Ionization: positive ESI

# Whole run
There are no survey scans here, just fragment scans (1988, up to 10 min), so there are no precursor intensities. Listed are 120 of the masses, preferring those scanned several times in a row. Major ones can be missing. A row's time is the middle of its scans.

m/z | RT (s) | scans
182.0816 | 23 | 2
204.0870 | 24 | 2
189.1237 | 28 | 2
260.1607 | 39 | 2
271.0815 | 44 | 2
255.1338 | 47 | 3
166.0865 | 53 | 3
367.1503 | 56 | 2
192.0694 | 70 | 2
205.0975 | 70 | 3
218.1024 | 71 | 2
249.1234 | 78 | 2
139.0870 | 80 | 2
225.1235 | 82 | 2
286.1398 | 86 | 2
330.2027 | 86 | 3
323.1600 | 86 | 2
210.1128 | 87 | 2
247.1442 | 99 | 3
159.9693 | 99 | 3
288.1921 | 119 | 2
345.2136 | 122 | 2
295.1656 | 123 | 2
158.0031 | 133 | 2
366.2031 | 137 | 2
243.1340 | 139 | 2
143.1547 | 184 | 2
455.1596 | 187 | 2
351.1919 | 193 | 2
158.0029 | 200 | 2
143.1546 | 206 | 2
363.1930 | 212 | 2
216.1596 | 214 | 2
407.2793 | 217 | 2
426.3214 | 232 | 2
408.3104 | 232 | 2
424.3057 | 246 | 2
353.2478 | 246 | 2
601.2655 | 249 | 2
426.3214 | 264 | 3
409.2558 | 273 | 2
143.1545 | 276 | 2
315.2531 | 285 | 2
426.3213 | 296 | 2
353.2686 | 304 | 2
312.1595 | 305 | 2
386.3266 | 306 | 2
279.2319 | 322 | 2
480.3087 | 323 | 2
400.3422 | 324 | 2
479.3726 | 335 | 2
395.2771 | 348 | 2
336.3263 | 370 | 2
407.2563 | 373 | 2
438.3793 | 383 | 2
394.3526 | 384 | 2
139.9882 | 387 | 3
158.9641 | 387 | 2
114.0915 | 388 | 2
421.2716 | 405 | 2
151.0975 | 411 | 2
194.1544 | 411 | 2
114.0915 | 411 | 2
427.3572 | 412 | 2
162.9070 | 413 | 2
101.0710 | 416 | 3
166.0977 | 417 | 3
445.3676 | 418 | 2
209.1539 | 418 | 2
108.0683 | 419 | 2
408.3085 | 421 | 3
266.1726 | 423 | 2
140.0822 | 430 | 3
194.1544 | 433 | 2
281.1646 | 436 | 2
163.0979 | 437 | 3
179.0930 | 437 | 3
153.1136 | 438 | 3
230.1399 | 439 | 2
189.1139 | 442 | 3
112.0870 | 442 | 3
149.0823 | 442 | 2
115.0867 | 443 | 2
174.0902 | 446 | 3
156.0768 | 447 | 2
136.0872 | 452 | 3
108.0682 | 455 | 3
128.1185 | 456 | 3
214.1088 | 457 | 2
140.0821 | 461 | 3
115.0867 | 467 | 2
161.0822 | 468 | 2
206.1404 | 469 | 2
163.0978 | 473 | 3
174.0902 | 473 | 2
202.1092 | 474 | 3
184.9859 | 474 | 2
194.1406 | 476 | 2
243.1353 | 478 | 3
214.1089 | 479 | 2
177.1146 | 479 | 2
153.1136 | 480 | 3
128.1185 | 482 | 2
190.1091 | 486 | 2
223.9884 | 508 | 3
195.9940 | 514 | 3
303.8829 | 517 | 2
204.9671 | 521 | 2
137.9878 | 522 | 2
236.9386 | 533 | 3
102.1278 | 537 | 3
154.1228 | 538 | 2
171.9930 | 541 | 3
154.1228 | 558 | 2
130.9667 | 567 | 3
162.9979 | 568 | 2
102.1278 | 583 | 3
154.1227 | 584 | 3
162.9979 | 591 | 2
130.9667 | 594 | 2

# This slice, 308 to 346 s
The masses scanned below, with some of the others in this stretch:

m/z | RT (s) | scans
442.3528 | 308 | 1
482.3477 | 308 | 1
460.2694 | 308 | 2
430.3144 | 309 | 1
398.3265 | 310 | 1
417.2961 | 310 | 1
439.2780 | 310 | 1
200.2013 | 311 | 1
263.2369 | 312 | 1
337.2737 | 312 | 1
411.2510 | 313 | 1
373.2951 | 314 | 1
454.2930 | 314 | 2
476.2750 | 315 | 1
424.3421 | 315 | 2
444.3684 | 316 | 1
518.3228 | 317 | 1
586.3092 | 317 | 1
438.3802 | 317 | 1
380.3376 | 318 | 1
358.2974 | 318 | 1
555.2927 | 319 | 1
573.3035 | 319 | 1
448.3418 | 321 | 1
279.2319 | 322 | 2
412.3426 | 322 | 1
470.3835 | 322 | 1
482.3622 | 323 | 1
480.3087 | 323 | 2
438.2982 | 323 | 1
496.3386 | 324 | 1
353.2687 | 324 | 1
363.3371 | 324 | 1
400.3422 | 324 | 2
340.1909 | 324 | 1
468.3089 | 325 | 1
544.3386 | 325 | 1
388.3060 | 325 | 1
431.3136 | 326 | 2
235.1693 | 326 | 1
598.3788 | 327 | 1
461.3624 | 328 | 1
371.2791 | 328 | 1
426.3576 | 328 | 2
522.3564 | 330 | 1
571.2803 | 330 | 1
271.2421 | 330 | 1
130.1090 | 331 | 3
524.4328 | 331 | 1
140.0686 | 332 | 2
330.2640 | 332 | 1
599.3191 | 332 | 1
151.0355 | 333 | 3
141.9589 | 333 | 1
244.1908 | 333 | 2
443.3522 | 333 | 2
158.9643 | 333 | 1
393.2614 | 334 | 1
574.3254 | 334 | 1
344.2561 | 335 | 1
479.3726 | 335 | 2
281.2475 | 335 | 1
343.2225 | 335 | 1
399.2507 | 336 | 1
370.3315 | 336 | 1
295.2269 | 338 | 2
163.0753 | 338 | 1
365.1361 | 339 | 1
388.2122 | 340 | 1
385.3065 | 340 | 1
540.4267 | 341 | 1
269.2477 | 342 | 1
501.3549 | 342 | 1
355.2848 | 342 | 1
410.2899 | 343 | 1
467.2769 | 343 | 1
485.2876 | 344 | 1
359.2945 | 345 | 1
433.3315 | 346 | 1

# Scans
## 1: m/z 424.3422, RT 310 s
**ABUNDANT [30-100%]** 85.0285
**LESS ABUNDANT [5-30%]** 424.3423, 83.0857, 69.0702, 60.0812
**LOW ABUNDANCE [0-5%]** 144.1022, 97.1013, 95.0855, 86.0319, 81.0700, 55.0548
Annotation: The ion is C25H46NO4+. (p = 1.00). Likely class: Fatty Acyls.
Peaks: 60.0812 = C3H10N+ | 69.0702 = C5H9+ | 83.0857 = C6H11+ | 85.0285 = C4H5O2+ | 424.3423 = precursor

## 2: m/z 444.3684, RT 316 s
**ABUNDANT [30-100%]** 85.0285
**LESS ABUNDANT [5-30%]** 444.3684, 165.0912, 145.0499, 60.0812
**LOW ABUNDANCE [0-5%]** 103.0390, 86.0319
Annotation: Level 3: CAR 18:0;O | C25H49NO5 | [M+H]+.
Peaks: 60.0812 = C3H10N+ | 85.0285 = C4H5O2+ | 145.0499 = C6H9O4+ | 165.0912 = C10H13O2+ | 444.3684 = precursor

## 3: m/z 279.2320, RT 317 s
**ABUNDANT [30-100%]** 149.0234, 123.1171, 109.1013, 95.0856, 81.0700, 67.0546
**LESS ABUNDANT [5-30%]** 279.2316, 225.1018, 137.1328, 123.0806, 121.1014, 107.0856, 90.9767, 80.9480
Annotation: The ion is C18H31O2+. (p = 1.00).
Peaks: 67.0546 = C5H7+ | 81.0700 = C6H9+ | 95.0856 = C7H11+ | 107.0856 = C8H11+ | 109.1013 = C8H13+ | 121.1014 = C9H13+ | 123.0806 = C8H11O+ | 123.1171 = C9H15+ | 137.1328 = C10H17+ | 279.2316 = precursor

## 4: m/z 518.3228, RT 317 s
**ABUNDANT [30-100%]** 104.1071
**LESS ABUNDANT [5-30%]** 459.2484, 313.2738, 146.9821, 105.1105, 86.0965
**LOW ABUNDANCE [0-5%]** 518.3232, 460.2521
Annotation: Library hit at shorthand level: LPC 16:0 | C24H50NO7P | [M+Na]+.
Peaks: 86.0965 = C5H12N+ | 104.1071 = C5H14NO+ | 146.9821 = C2H5NaO4P+ | 313.2738 = C19H37O3+ | 459.2484 = C21H41NaO7P+ (C3H9N lost) | 518.3232 = precursor

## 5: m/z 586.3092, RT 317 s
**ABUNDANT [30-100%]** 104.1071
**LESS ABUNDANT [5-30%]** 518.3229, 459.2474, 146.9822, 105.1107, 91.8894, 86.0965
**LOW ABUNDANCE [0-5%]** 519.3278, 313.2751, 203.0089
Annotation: Fragments with one fitting formula: 104.1071 C5H14NO+, 86.0965 C5H12N+. Commonly read as 104.1071 (choline), 86.0965 (leucine or isoleucine immonium), though other structures fit. No formula scored well. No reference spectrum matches.

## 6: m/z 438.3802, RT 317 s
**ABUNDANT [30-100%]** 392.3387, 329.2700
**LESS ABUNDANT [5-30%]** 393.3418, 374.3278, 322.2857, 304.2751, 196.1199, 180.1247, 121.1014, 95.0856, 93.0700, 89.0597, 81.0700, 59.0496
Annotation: Precursor loses C2H6O to 392.3387. Fragments with one fitting formula: 121.1014 C9H13+, 95.0856 C7H11+, 93.0700 C7H9+, 89.0597 C4H9O2+, 81.0700 C6H9+, 59.0496 C3H7O+. No formula scored well. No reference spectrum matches.

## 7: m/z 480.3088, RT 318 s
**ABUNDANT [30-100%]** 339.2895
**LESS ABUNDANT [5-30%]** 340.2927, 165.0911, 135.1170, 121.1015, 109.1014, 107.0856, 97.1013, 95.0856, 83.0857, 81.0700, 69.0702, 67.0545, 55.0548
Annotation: [M+H]+ of LPE 18:1, C23H46NO7P (rule-based lipid annotation). Double-bond position and branching are not determined.
Peaks: 55.0548 = C4H7+ | 67.0545 = C5H7+ | 69.0702 = C5H9+ | 81.0700 = C6H9+ | 83.0857 = C6H11+ | 95.0856 = C7H11+ | 97.1013 = C7H13+ | 107.0856 = C8H11+ | 109.1014 = C8H13+ | 121.1015 = C9H13+ | 135.1170 = C10H15+ | 165.0911 = C10H13O2+ | 339.2895 = C21H39O3+

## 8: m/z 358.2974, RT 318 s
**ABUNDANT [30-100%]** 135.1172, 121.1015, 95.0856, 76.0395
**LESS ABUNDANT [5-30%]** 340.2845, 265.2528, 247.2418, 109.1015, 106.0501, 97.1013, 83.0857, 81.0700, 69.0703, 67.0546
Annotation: Fragments with one fitting formula: 135.1172 C10H15+, 121.1015 C9H13+, 109.1015 C8H13+, 106.0501 C3H8NO3+, 97.1013 C7H13+, 95.0856 C7H11+, 83.0857 C6H11+, 81.0700 C6H9+, 76.0395 C2H6NO2+, 69.0703 C5H9+, 67.0546 C5H7+. No formula scored well. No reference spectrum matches.

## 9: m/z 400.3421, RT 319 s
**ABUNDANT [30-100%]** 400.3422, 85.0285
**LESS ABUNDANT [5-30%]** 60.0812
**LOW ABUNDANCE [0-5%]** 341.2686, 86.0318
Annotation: The ion is C23H46NO4+. (p = 1.00).
Peaks: 60.0812 = C3H10N+ | 85.0285 = C4H5O2+ | 341.2686 = C20H37O4+ (C3H9N lost) | 400.3422 = precursor

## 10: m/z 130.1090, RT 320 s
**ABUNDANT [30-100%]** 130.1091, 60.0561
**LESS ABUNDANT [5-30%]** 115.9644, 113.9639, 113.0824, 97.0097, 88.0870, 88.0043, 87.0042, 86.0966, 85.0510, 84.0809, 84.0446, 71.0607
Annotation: C4H12N5+; most likely C4H11N5 as [M+H]+. No structure assigned. (p = 0.98).
Peaks: 71.0607 = C3H7N2+ (CH5N3 lost) | 88.0870 = C3H10N3+ (CH2N2 lost) | 113.0824 = C4H9N4+ (NH3 lost) | 130.1091 = precursor

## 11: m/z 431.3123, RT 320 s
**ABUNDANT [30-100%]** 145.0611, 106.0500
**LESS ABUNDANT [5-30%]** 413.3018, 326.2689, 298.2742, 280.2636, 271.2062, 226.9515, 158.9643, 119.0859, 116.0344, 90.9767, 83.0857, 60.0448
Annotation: C22H43N2O6+; most likely C22H42N2O6 as [M+H]+. No structure assigned. (p = 0.97). Likely class: Carboxylic acids and derivatives.
Peaks: 60.0448 = C2H6NO+ | 83.0857 = C6H11+ | 106.0500 = C3H8NO3+ | 116.0344 = C4H6NO3+ | 119.0859 = C9H11+ | 145.0611 = C5H9N2O3+ | 271.2062 = C19H27O+ | 280.2636 = C18H34NO+ | 298.2742 = C18H36NO2+ | 326.2689 = C19H36NO3+ | 413.3018 = C22H41N2O5+ (H2O lost)

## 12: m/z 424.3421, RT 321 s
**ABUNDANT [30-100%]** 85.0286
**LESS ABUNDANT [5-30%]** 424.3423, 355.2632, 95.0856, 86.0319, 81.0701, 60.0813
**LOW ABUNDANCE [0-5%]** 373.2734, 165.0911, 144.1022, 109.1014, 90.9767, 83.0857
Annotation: The ion is C25H46NO4+. (p = 1.00).
Peaks: 60.0813 = C3H10N+ | 81.0701 = C6H9+ | 85.0286 = C4H5O2+ | 95.0856 = C7H11+ | 109.1014 = C8H13+ | 424.3423 = precursor

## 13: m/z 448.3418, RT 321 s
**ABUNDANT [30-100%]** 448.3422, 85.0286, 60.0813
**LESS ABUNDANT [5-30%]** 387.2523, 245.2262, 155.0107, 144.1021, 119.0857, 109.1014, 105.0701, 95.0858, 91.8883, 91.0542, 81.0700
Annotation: [M+H]+ of C27H45NO4. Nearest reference: CAR 20:4; the fit is partial.
Peaks: 60.0813 = C3H10N+ | 81.0700 = C6H9+ | 85.0286 = C4H5O2+ | 91.0542 = C7H7+ | 95.0858 = C7H11+ | 105.0701 = C8H9+ | 109.1014 = C8H13+ | 119.0857 = C9H11+ | 144.1021 = C7H14NO2+ | 448.3422 = precursor

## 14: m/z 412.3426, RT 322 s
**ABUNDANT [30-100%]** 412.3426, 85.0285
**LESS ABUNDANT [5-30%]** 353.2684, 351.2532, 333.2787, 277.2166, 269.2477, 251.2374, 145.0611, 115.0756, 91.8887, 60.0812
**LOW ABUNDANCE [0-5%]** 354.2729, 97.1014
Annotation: Lipid: CAR 17:1 (C24H45NO4, [M+H]+).
Peaks: 60.0812 = C3H10N+ | 85.0285 = C4H5O2+ | 115.0756 = C6H11O2+ | 251.2374 = C17H31O+ | 269.2477 = C17H33O2+ | 333.2787 = C22H37O2+ | 353.2684 = C21H37O4+ (C3H9N lost) | 412.3426 = precursor

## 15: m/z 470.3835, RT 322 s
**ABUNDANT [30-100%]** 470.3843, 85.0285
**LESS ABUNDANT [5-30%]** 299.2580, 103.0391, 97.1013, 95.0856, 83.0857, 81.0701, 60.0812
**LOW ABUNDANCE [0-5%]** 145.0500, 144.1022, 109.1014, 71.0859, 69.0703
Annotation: [M+H]+ of CAR 20:1;O, C27H51NO5 (rule-based lipid annotation). Only the carbons, unsaturation and extra oxygens of the chain are known.
Peaks: 60.0812 = C3H10N+ | 69.0703 = C5H9+ | 71.0859 = C5H11+ | 81.0701 = C6H9+ | 83.0857 = C6H11+ | 85.0285 = C4H5O2+ | 95.0856 = C7H11+ | 97.1013 = C7H13+ | 103.0391 = C4H7O3+ | 109.1014 = C8H13+ | 144.1022 = C7H14NO2+ | 145.0500 = C6H9O4+ | 299.2580 = C18H35O3+ | 470.3843 = precursor

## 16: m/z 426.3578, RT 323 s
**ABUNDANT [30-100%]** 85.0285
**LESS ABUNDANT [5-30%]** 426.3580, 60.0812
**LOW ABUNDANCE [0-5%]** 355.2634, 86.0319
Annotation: The ion is C25H48NO4+. (p = 1.00).
Peaks: 60.0812 = C3H10N+ | 85.0285 = C4H5O2+ | 426.3580 = precursor

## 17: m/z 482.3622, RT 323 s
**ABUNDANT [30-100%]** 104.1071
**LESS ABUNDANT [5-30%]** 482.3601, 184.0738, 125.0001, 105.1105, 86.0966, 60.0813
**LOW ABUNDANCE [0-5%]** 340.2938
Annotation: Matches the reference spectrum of LPC O-16:0: C24H52NO6P, ion [M+H]+.
Peaks: 60.0813 = C3H10N+ | 86.0966 = C5H12N+ | 104.1071 = C5H14NO+ | 125.0001 = C2H6O4P+ | 184.0738 = C5H15NO4P+ | 482.3601 = precursor

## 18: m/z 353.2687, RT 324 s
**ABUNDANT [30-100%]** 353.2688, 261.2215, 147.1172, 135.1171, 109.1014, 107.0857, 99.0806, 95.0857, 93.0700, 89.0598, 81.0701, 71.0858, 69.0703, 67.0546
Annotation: The ion is C21H37O4+. (p = 1.00).
Peaks: 67.0546 = C5H7+ | 69.0703 = C5H9+ | 71.0858 = C5H11+ | 81.0701 = C6H9+ | 93.0700 = C7H9+ | 95.0857 = C7H11+ | 99.0806 = C6H11O+ | 107.0857 = C8H11+ | 109.1014 = C8H13+ | 135.1171 = C10H15+ | 147.1172 = C11H15+ | 261.2215 = C18H29O+ (C3H8O3 lost) | 353.2688 = precursor

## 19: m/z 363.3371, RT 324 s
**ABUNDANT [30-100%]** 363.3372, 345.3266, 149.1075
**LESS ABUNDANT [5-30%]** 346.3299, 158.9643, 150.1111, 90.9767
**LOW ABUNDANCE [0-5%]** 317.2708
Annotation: Precursor loses H2O to 345.3266. Ranked ion formulas (unconfirmed): C23H43N2O+ 0.92. If right, neutral C23H42N2O, [M+H]+. Assuming C23H43N2O+: fragments: 345.3266 C23H41N2+, 149.1075 C9H13N2+. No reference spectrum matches.

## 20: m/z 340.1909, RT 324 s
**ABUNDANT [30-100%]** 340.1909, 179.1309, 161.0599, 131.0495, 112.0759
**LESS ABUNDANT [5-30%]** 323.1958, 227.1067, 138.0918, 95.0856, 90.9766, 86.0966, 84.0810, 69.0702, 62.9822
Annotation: The ion is C21H26NO3+. (p = 0.99).
Peaks: 69.0702 = C5H9+ | 84.0810 = C5H10N+ | 86.0966 = C5H12N+ | 95.0856 = C7H11+ | 112.0759 = C6H10NO+ | 131.0495 = C9H7O+ | 138.0918 = C8H12NO+ | 161.0599 = C10H9O2+ | 179.1309 = C11H17NO+• | 227.1067 = C15H15O2+ | 340.1909 = precursor

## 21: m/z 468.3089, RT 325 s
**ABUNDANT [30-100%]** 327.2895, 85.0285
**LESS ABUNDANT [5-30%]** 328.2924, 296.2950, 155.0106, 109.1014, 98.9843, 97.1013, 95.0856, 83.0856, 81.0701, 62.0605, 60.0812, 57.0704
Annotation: Fragments are those of a lysophosphatidylethanolamine. Mass fits LPE 17:0, C22H46NO7P, as [M+H]+. The spectrum gives chain length, not branching or attachment site.
Peaks: 57.0704 = C4H9+ | 62.0605 = C2H8NO+ | 81.0701 = C6H9+ | 83.0856 = C6H11+ | 85.0285 = C4H5O2+ | 95.0856 = C7H11+ | 97.1013 = C7H13+ | 98.9843 = H4O4P+ | 109.1014 = C8H13+ | 155.0106 = C3H8O5P+ | 296.2950 = C19H38NO+ | 327.2895 = C20H39O3+

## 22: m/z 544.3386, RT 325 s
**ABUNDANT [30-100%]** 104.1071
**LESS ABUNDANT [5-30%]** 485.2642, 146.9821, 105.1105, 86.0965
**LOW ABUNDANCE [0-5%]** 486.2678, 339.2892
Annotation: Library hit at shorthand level: LPC 18:1 | C26H52NO7P | [M+Na]+.
Peaks: 86.0965 = C5H12N+ | 104.1071 = C5H14NO+ | 146.9821 = C2H5NaO4P+ | 339.2892 = C21H39O3+ | 485.2642 = C23H43NaO7P+ (C3H9N lost)

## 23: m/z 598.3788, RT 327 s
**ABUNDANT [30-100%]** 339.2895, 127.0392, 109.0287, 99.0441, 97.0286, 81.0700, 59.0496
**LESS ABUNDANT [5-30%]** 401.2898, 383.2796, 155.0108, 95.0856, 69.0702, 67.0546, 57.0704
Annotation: C28H56NO12+; most likely C28H52O12 as [M+NH4]+. No structure assigned. (p = 0.94).
Peaks: 57.0704 = C4H9+ | 59.0496 = C3H7O+ | 67.0546 = C5H7+ | 69.0702 = C5H9+ | 81.0700 = C6H9+ | 95.0856 = C7H11+ | 97.0286 = C5H5O2+ | 99.0441 = C5H7O2+ | 109.0287 = C6H5O2+ | 127.0392 = C6H7O3+ | 339.2895 = C21H39O3+ | 401.2898 = C22H41O6+

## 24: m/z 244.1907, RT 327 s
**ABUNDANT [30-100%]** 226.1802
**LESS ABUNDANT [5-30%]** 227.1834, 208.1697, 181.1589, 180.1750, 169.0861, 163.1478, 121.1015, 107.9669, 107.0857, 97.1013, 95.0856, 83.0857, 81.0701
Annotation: C13H26NO3+; most likely C13H25NO3 as [M+H]+. No structure assigned. (p = 0.95).
Candidates for C13H25NO3 [M+H]+, with the chance of each: 13-amino-13-oxotridecanoic acid, NC(=O)CCCCCCCCCCCC(=O)O (in silico): 0.21 | other: 0.79
Peaks: 81.0701 = C6H9+ | 83.0857 = C6H11+ | 95.0856 = C7H11+ | 97.1013 = C7H13+ | 107.0857 = C8H11+ | 121.1015 = C9H13+ | 163.1478 = C12H19+ | 180.1750 = C12H22N+ (CH2O2 + H2O lost) | 181.1589 = C12H21O+ (CH5NO2 lost) | 208.1697 = C13H22NO+ (2 H2O lost) | 226.1802 = C13H24NO2+ (H2O lost)

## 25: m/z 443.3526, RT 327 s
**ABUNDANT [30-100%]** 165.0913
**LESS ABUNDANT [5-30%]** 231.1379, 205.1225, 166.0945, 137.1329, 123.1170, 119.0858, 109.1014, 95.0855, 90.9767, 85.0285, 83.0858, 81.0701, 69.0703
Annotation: The ion is C29H47O3+. (p = 1.00). Likely class: Prenol lipids.
Candidates, with the chance of each: 13'-carboxy-alpha-tocopherol, Cc1c(C)c2c(c(C)c1O)CCC(C)(CCCC(C)CCCC(C)CCCC(C)C(=O)O)O2 as [M+H-H2O]+: 0.17 | CC(C)=CCCC(C)=CCCC(C)=CCCC(C)(O)CCc1c(C)c(O)c(C)c(C)c1O as [M+H]+: 0.06 | CC(C=O)=CCCC(C)CCCC(C)CCCC1(C)CCc2c(C)c(O)c(C)c(C)c2O1 as [M+H]+ (in silico): 0.04 | other: 0.73
Peaks: 69.0703 = C5H9+ | 81.0701 = C6H9+ | 83.0858 = C6H11+ | 85.0285 = C4H5O2+ | 95.0855 = C7H11+ | 109.1014 = C8H13+ | 119.0858 = C9H11+ | 123.1170 = C9H15+ | 137.1329 = C10H17+ | 165.0913 = C10H13O2+ | 205.1225 = C13H17O2+ | 231.1379 = C15H19O2+

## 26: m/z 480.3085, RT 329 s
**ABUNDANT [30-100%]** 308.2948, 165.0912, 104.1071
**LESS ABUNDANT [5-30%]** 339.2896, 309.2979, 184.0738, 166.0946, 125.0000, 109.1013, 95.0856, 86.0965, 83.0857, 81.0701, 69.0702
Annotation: The ion is C23H47NO7P+. (p = 0.99).
Peaks: 69.0702 = C5H9+ | 81.0701 = C6H9+ | 83.0857 = C6H11+ | 86.0965 = C5H12N+ | 95.0856 = C7H11+ | 104.1071 = C5H14NO+ | 109.1013 = C8H13+ | 125.0000 = C2H6O4P+ | 165.0912 = C10H13O2+ | 184.0738 = C5H15NO4P+ | 308.2948 = C20H38NO+ | 339.2896 = C21H39O3+

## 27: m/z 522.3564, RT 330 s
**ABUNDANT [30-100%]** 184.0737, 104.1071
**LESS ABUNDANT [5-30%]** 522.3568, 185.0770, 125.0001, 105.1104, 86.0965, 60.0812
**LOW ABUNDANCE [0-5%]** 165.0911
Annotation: Elutes with scan 22, and the two masses fit one molecule, C26H52NO7P, as [M+Na]+ there and [M+H]+ here. Level 3: LPC 18:1 | C26H52NO7P | [M+H]+.
Peaks: 60.0812 = C3H10N+ | 86.0965 = C5H12N+ | 104.1071 = C5H14NO+ | 125.0001 = C2H6O4P+ | 184.0737 = C5H15NO4P+ | 522.3568 = precursor

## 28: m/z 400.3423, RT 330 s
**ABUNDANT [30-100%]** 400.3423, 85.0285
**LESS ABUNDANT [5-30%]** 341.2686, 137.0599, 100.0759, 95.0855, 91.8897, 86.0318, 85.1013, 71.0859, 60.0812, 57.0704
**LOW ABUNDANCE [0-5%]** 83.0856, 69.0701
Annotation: Level 3: CAR 16:0 | C23H45NO4 | [M+H]+.
Peaks: 57.0704 = C4H9+ | 60.0812 = C3H10N+ | 69.0701 = C5H9+ | 71.0859 = C5H11+ | 83.0856 = C6H11+ | 85.0285 = C4H5O2+ | 85.1013 = C6H13+ | 95.0855 = C7H11+ | 100.0759 = C5H10NO+ | 137.0599 = C8H9O2+ | 341.2686 = C20H37O4+ (C3H9N lost) | 400.3423 = precursor

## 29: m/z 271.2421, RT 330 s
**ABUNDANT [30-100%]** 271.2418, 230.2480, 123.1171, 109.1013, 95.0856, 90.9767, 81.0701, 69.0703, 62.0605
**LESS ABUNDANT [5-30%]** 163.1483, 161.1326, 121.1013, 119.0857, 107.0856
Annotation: The ion is C20H31+. (p = 1.00).
Peaks: 69.0703 = C5H9+ | 81.0701 = C6H9+ | 95.0856 = C7H11+ | 107.0856 = C8H11+ | 109.1013 = C8H13+ | 119.0857 = C9H11+ | 121.1013 = C9H13+ | 123.1171 = C9H15+ | 161.1326 = C12H17+ | 163.1483 = C12H19+ | 271.2418 = precursor

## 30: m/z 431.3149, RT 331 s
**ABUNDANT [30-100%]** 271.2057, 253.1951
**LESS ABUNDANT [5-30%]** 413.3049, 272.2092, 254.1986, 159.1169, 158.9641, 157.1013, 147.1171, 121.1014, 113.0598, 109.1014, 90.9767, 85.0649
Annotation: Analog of diosgenin (CC1CCC2(OC1)OC1CC3C4CC=C5CC(O)CCC5(C)C4CCC3(C)C1C2C); mass difference +15.9949, +O. So [M+H]+ of C27H42O4. Reads as an extra oxygen (hydroxylated or oxidized form). The scaffold is a hypothesis.
Peaks: 109.1014 = C8H13+ | 121.1014 = C9H13+ | 147.1171 = C11H15+ | 157.1013 = C12H13+ | 159.1169 = C12H15+ | 253.1951 = C19H25+ | 271.2057 = C19H27O+

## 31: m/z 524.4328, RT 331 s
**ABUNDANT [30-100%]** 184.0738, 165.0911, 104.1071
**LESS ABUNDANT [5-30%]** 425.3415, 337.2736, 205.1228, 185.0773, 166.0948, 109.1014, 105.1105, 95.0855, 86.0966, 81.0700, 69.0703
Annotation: Fragments with one fitting formula: 109.1014 C8H13+, 104.1071 C5H14NO+, 95.0855 C7H11+, 86.0966 C5H12N+, 81.0700 C6H9+, 69.0703 C5H9+. Commonly read as 104.1071 (choline), though other structures fit. No formula scored well. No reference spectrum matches.

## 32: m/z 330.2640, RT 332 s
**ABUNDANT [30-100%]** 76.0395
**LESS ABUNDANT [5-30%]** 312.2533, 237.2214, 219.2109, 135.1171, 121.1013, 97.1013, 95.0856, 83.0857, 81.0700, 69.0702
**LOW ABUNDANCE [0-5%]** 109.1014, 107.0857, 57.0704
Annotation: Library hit: 3-hydroxyhexadecanoyl glycine; C18H35NO4; [M+H]+; CCCCCCCCCCCCCC(O)CC(=O)NCC(=O)O. The spectrum does not place double bonds or branches.
Peaks: 57.0704 = C4H9+ | 69.0702 = C5H9+ | 76.0395 = C2H6NO2+ | 81.0700 = C6H9+ | 83.0857 = C6H11+ | 95.0856 = C7H11+ | 97.1013 = C7H13+ | 107.0857 = C8H11+ | 109.1014 = C8H13+ | 121.1013 = C9H13+ | 135.1171 = C10H15+ | 219.2109 = C16H27+ | 237.2214 = C16H29O+ (C2H7NO3 lost) | 312.2533 = C18H34NO3+ (H2O lost)

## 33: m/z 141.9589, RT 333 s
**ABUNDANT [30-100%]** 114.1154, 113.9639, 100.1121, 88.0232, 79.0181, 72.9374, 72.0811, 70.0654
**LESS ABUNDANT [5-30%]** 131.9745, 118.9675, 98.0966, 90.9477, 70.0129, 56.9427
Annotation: Precursor loses CO to 113.9639. No formula scored well. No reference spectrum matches.

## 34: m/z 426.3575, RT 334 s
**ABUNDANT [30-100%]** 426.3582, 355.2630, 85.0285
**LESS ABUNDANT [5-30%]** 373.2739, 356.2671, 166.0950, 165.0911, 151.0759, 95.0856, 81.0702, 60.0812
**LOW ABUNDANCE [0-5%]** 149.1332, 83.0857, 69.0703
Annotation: CAR 18:1, C25H47NO4, [M+H]+; acylcarnitine by its class-specific fragments.
Peaks: 60.0812 = C3H10N+ | 69.0703 = C5H9+ | 81.0702 = C6H9+ | 85.0285 = C4H5O2+ | 95.0856 = C7H11+ | 149.1332 = C11H17+ | 151.0759 = C9H11O2+ | 165.0911 = C10H13O2+ | 426.3582 = precursor

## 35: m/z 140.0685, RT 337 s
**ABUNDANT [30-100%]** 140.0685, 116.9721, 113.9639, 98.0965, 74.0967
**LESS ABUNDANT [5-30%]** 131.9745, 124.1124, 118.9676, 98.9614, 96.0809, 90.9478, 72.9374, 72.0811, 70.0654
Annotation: Fragments with one fitting formula: 72.0811 C4H10N+, 70.0654 C4H8N+. Commonly read as 70.0654 (proline immonium), though other structures fit. No formula scored well. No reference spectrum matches.

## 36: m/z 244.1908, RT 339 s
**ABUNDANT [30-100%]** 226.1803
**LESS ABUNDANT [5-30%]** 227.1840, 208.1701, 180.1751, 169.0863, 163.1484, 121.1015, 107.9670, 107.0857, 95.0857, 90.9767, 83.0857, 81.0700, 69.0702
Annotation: C13H26NO3+; most likely C13H25NO3 as [M+H]+. No structure assigned. (p = 0.95). Likely class: Fatty Acyls.
Candidates for C13H25NO3 [M+H]+, with the chance of each: 13-amino-13-oxotridecanoic acid, NC(=O)CCCCCCCCCCCC(=O)O (in silico): 0.13 | N-Undecanoylglycine, CCCCCCCCCCC(=O)NCC(=O)O: 0.05 | other: 0.82
Peaks: 69.0702 = C5H9+ | 81.0700 = C6H9+ | 83.0857 = C6H11+ | 95.0857 = C7H11+ | 107.0857 = C8H11+ | 121.1015 = C9H13+ | 163.1484 = C12H19+ | 180.1751 = C12H22N+ (CH2O2 + H2O lost) | 208.1701 = C13H22NO+ (2 H2O lost) | 226.1803 = C13H24NO2+ (H2O lost)

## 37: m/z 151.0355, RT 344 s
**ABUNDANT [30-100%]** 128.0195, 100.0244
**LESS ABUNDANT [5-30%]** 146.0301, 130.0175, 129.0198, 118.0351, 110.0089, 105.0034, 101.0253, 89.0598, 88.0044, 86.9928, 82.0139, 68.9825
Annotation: Reads as magnesium adduct ion (MgC5H7N2O2+). (p = 0.79)

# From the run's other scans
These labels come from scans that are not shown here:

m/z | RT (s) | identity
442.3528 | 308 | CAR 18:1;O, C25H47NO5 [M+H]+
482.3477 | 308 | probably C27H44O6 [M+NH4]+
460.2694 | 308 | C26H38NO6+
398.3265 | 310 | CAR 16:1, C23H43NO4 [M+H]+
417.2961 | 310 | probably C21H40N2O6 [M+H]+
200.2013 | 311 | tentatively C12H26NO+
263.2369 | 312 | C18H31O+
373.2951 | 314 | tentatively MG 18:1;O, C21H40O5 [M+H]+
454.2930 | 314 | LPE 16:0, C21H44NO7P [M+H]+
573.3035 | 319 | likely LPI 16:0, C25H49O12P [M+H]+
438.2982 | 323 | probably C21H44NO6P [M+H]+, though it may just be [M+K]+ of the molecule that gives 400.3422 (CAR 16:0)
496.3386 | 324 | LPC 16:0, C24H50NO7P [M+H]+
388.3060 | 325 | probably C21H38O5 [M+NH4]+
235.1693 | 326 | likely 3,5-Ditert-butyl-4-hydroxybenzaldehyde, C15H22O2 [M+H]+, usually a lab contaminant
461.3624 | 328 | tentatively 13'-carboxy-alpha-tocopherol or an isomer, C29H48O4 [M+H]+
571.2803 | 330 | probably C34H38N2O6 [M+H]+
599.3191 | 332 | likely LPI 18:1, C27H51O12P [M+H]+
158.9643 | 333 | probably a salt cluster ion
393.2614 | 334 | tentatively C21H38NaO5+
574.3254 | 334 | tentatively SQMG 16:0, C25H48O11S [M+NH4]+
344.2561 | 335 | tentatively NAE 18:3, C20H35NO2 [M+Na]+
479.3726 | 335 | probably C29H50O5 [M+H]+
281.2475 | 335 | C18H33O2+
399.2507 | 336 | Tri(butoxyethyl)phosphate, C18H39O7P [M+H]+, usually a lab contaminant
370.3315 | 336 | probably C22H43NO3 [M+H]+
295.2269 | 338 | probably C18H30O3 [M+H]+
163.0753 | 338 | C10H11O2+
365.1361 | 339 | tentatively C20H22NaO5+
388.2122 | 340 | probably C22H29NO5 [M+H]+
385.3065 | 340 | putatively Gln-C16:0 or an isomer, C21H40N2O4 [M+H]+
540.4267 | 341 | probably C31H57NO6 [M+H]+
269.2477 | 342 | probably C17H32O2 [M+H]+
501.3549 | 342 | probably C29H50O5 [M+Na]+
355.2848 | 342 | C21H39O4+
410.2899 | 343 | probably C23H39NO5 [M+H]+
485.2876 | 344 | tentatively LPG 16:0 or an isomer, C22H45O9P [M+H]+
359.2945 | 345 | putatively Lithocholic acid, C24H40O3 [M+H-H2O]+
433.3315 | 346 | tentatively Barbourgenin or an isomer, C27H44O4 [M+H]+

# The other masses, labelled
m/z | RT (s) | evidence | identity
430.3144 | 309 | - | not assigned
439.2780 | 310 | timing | probably [M+Na]+ of the molecule that gives 417.2961 (C21H40N2O6)
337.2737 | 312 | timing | probably [M+H-2H2O]+ of the molecule that gives 373.2951 (tentatively MG 18:1;O)
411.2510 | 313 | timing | probably [M+K]+ of the molecule that gives 373.2951 (tentatively MG 18:1;O)
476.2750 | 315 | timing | probably [M+Na]+ of the molecule that gives 454.2930 (LPE 16:0)
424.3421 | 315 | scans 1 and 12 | C25H46NO4+
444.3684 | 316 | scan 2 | CAR 18:0;O, C25H49NO5 [M+H]+
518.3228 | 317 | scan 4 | putatively LPC 16:0, C24H50NO7P [M+Na]+
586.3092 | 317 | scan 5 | not assigned
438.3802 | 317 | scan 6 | not assigned
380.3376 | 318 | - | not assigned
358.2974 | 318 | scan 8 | not assigned
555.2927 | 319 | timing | probably [M+H-H2O]+ of the molecule that gives 573.3035 (likely LPI 16:0)
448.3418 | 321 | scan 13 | tentatively CAR 20:4 or an isomer, C27H45NO4 [M+H]+
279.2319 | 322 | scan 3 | C18H31O2+
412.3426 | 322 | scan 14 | CAR 17:1, C24H45NO4 [M+H]+
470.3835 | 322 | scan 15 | CAR 20:1;O, C27H51NO5 [M+H]+
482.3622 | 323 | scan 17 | putatively LPC O-16:0, C24H52NO6P [M+H]+
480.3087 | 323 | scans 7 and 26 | LPE 18:1, C23H46NO7P [M+H]+
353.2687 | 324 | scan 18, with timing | probably [M+H-H2O]+ of the molecule that gives 388.3060 (C21H38O5)
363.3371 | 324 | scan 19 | not assigned
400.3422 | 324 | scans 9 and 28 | CAR 16:0, C23H45NO4 [M+H]+
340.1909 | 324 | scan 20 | C21H26NO3+
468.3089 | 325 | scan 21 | LPE 17:0, C22H46NO7P [M+H]+
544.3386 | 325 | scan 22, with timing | probably [M+Na]+ of the molecule that gives 522.3564 (LPC 18:1)
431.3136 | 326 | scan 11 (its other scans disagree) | probably C22H42N2O6 [M+H]+
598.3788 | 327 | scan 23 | probably C28H52O12 [M+NH4]+
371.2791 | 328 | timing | probably [M+H]+ of the molecule that gives 388.3060 (C21H38O5)
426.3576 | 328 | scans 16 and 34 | CAR 18:1, C25H47NO4 [M+H]+
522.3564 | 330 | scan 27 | LPC 18:1, C26H52NO7P [M+H]+
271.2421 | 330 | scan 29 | C20H31+
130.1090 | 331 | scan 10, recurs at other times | probably C4H11N5 [M+H]+ (perhaps background, or a peak's tail)
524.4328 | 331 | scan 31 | not assigned
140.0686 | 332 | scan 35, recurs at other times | not assigned (perhaps background, or a peak's tail)
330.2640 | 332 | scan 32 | putatively 3-hydroxyhexadecanoyl glycine or an isomer, C18H35NO4 [M+H]+
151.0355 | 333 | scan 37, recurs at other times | probably a magnesium adduct ion (perhaps background, or a peak's tail)
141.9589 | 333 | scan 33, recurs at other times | not assigned (perhaps background, or a peak's tail)
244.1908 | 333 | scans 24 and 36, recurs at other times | probably C13H25NO3 [M+H]+ (perhaps background, or a peak's tail)
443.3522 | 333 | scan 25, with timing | probably [M+H-2H2O]+ of the molecule that gives 479.3726 (C29H50O5)
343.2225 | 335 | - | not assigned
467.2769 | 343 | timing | probably [M+H-H2O]+ of the molecule that gives 485.2876 (tentatively LPG 16:0 or an isomer)

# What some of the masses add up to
- At 310 s, 2 masses probably come from one molecule, C21H40N2O6: 417.2961 [M+H]+ and 439.2780 [M+Na]+.
- At 314 s, 3 masses probably come from one molecule, tentatively MG 18:1;O (C21H40O5): 373.2951 [M+H]+, 411.2510 [M+K]+ and 337.2737 [M+H-2H2O]+.
- At 314 s, 2 masses probably come from one molecule, LPE 16:0 (C21H44NO7P): 454.2930 [M+H]+ and 476.2750 [M+Na]+.
- At 319 s, 2 masses probably come from one molecule, likely LPI 16:0 (C25H49O12P): 573.3035 [M+H]+ and 555.2927 [M+H-H2O]+.
- At 325 s, 3 masses probably come from one molecule, C21H38O5: 388.3060 [M+NH4]+, 371.2791 [M+H]+ and 353.2687 [M+H-H2O]+.
- At 330 s, 2 masses probably come from one molecule, LPC 18:1 (C26H52NO7P): 522.3564 [M+H]+ and 544.3386 [M+Na]+.
- At 335 s, 2 masses probably come from one molecule, C29H50O5: 479.3726 [M+H]+ and 443.3522 [M+H-2H2O]+.
- At 344 s, 2 masses probably come from one molecule, tentatively LPG 16:0 or an isomer (C22H45O9P): 485.2876 [M+H]+ and 467.2769 [M+H-H2O]+.